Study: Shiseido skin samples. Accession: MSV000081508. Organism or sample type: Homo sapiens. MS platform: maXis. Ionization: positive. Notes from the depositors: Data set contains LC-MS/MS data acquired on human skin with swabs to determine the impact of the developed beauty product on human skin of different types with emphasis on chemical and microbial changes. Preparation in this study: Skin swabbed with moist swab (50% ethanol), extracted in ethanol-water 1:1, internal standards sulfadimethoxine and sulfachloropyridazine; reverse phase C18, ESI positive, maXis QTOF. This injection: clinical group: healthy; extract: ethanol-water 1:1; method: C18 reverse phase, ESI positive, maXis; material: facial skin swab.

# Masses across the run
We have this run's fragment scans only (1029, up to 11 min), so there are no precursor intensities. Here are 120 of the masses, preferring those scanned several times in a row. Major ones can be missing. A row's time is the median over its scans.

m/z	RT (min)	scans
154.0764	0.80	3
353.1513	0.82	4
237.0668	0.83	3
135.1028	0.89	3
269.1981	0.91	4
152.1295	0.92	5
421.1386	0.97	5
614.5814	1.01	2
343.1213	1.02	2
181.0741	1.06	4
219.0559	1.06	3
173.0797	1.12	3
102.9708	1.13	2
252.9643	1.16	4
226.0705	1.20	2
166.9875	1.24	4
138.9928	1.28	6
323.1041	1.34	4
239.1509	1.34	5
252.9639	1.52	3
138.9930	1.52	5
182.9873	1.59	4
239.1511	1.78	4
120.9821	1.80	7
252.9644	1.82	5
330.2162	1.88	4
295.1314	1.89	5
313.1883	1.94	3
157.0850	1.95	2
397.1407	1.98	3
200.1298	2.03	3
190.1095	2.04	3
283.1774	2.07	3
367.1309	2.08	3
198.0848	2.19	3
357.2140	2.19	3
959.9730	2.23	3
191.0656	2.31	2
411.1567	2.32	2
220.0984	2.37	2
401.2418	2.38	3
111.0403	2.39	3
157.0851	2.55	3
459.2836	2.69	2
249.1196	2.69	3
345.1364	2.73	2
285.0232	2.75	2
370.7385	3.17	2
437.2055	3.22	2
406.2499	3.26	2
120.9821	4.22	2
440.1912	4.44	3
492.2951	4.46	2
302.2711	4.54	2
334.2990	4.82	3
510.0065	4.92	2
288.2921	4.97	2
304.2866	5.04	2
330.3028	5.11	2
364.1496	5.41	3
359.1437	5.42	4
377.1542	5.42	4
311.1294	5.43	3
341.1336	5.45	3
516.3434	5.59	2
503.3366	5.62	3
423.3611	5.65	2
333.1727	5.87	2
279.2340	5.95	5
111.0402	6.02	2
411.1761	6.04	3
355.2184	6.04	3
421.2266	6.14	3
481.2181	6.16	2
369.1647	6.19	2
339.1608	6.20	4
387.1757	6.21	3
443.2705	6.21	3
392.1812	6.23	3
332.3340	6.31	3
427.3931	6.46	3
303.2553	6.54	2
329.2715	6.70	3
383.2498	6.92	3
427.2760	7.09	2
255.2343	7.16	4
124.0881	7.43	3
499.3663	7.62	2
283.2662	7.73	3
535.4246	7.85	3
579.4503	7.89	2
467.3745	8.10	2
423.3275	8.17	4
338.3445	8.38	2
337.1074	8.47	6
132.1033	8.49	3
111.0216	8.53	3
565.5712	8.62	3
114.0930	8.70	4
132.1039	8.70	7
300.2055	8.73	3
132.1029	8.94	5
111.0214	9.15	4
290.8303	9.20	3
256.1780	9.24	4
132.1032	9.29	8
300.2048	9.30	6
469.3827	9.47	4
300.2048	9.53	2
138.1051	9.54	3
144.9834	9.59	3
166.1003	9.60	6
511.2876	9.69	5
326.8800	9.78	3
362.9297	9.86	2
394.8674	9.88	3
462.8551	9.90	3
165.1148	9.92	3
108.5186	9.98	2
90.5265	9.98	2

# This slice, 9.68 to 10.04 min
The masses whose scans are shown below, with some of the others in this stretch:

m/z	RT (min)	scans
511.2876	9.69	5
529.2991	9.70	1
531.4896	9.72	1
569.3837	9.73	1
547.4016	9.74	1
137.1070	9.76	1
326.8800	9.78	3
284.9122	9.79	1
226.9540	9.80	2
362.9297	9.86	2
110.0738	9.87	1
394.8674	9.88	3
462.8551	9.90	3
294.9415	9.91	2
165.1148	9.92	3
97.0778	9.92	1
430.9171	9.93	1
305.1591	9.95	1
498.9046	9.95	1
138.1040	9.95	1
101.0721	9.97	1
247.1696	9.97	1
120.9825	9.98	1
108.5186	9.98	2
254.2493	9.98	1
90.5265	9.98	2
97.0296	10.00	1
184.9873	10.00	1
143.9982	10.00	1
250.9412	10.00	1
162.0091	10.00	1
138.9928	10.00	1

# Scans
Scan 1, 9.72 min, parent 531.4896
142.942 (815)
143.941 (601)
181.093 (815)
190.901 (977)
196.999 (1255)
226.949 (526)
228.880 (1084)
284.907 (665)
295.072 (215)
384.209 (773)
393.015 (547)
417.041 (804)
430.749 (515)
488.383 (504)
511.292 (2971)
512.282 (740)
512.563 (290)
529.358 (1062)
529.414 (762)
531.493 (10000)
The ion is C32H64N2NaO2+. Another ion of the same compound would help confirm this.

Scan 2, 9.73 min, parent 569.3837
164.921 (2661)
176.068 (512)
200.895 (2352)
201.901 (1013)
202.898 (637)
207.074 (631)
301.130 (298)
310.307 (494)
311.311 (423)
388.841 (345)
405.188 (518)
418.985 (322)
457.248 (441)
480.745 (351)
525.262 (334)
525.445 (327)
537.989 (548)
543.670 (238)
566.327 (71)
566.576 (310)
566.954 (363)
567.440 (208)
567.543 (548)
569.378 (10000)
The ion is C33H54NaO6+. Another ion of the same compound would help confirm this.

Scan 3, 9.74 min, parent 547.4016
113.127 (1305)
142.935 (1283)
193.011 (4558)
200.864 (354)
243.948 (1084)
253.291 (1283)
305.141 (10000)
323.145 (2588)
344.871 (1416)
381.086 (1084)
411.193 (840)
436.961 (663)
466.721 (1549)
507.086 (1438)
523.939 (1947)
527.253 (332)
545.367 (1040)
Likely formula C33H54O6 ([M+H]+, ion C33H55O6+). Some main peaks are unassigned, so the spectrum may be mixed.

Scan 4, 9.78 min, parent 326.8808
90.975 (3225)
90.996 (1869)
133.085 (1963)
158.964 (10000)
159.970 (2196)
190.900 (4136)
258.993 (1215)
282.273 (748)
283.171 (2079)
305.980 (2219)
Likely inorganic or metal-containing ion. A better scan would help confirm this. Confidence 0.74.

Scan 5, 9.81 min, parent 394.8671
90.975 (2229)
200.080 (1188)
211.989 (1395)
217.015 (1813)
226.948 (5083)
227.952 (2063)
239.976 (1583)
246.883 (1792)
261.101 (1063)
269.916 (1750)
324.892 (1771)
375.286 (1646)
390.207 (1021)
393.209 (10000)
Likely inorganic or metal-containing ion. A better scan would help confirm this. Confidence 0.78.

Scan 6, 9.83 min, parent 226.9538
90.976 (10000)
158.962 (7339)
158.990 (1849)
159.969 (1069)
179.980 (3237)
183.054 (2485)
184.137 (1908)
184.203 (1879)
Likely salt cluster ion. A better scan would help confirm this. Confidence 0.95.

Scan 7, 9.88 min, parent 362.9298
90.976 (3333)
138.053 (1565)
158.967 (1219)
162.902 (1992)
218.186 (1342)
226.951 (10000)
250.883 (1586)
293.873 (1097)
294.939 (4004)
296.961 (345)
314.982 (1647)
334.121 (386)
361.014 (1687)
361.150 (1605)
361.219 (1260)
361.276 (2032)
Likely salt cluster ion. A better scan would help confirm this. Confidence 0.55.

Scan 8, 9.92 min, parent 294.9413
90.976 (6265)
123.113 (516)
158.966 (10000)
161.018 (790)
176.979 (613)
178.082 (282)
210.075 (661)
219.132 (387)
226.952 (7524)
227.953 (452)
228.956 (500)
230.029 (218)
Likely salt cluster ion. Confidence 0.97.

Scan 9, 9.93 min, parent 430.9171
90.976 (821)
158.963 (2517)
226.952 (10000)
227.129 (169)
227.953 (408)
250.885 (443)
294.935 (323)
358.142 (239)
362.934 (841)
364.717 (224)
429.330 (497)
Likely salt cluster ion. Confidence 0.80.

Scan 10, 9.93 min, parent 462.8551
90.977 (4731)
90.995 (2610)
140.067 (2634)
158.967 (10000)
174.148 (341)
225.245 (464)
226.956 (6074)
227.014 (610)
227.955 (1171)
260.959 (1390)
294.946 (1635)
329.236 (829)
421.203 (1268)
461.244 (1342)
Likely inorganic or metal-containing ion. Confidence 0.80.

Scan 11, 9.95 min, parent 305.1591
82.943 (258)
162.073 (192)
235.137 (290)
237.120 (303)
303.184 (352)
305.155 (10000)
Tentative composition C12H26NaO7+. Another ion of the same compound would help confirm this.

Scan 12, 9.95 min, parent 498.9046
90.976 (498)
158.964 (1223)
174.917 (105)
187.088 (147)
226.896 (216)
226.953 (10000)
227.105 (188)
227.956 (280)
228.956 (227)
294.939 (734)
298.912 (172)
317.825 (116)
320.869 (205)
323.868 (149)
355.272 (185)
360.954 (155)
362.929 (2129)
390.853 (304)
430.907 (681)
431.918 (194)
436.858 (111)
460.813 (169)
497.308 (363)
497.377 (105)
Likely salt cluster ion. Confidence 0.80.

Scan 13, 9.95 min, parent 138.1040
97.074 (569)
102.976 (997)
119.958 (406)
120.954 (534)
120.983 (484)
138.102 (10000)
Tentative composition C7H12N3+. A better scan would help confirm this.

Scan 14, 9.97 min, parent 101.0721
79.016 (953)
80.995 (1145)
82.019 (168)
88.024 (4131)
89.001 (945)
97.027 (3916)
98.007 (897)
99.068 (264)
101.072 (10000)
Likely formula C4H8N2O ([M+H]+, ion C4H9N2O+).

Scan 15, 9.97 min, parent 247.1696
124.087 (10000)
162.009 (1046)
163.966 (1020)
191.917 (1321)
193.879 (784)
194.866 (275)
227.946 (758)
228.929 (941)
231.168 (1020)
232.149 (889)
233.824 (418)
Tentative composition C12H19N6+. A better scan would help confirm this. Confidence 0.86.
Fragment ions: 124.087 = C6H10N3+

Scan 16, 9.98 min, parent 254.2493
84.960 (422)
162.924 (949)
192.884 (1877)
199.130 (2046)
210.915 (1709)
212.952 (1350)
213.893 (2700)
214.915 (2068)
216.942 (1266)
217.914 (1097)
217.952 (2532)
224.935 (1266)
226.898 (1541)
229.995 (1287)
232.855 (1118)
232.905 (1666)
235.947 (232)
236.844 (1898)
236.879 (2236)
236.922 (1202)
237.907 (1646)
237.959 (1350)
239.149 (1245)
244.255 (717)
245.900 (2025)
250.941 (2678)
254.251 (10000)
Tentative composition C16H32NO+. A better scan would help confirm this. Some main peaks are unassigned, so the spectrum may be mixed.

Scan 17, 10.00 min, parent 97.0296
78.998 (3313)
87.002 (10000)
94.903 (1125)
Tentative composition C5H5O2+. A better scan would help confirm this. Some main peaks are unassigned, so the spectrum may be mixed.

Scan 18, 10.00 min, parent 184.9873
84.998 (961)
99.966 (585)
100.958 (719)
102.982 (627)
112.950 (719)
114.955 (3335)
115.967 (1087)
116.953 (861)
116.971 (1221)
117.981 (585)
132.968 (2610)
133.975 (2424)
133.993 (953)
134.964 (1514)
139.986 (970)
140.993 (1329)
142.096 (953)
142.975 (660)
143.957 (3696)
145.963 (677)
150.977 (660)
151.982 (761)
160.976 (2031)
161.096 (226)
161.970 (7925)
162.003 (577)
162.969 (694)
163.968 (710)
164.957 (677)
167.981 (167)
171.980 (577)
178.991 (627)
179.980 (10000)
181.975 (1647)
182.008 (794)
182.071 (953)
Likely inorganic or metal-containing ion. A better scan would help confirm this. Confidence 0.76.

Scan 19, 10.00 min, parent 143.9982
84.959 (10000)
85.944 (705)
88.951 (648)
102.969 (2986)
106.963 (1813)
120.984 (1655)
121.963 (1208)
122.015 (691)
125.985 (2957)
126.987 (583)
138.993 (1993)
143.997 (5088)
Likely inorganic or metal-containing ion. Confidence 0.80.

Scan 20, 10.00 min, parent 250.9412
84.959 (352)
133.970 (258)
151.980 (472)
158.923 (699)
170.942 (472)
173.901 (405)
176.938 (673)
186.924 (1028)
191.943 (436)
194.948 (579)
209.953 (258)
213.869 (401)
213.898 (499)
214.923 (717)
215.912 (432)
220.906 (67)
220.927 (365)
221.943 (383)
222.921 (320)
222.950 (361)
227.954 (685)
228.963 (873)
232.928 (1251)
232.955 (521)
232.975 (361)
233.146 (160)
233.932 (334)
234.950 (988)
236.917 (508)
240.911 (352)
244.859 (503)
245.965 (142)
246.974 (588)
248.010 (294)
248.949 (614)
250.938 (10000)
Tentative composition C4H5NaO7PS+. A better scan would help confirm this.

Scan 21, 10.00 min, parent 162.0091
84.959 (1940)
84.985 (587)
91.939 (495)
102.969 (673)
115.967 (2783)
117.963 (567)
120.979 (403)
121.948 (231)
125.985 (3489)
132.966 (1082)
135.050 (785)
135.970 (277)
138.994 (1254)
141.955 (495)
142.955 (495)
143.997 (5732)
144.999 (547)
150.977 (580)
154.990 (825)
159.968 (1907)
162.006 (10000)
Likely inorganic or metal-containing ion. A better scan would help confirm this. Confidence 0.77.

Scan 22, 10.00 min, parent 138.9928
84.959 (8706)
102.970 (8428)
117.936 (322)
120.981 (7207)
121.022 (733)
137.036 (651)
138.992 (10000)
Likely calcium adduct ion: CaCH7O5+. Confidence 0.79.

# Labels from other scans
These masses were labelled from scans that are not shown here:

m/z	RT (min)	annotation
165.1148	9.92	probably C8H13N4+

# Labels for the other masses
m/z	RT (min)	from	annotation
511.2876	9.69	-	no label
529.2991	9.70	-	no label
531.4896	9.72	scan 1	probably C32H64N2NaO2+
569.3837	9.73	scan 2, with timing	probably [M+Na]+ of the molecule that gives 547.4016 (C33H54O6)
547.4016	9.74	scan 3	probably C33H54O6 [M+H]+ (the spectrum may be mixed)
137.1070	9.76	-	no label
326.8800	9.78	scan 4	probably an inorganic or metal-containing ion
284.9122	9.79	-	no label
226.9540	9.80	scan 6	probably a salt cluster ion
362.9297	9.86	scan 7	probably a salt cluster ion
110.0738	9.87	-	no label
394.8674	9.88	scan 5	probably an inorganic or metal-containing ion
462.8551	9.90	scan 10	probably an inorganic or metal-containing ion
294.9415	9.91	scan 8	probably a salt cluster ion
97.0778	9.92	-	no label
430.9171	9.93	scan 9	probably a salt cluster ion
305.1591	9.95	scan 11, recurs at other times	tentatively C12H26NaO7+ (perhaps background, or a peak's tail)
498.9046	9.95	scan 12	probably a salt cluster ion
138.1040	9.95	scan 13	tentatively C7H12N3+
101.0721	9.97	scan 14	probably C4H8N2O [M+H]+
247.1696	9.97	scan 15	tentatively C12H19N6+
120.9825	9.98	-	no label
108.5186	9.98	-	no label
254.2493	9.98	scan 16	tentatively C16H32NO+ (the spectrum may be mixed)
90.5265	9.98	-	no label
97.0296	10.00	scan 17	tentatively C5H5O2+ (the spectrum may be mixed)
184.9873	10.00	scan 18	probably an inorganic or metal-containing ion
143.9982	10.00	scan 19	probably an inorganic or metal-containing ion
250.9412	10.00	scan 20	tentatively C4H5NaO7PS+
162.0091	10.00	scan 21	probably an inorganic or metal-containing ion
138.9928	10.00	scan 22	probably a calcium adduct ion

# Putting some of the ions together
- At 9.74 min, 2 masses probably come from one molecule, C33H54O6: 547.4016 [M+H]+ and 569.3837 [M+Na]+.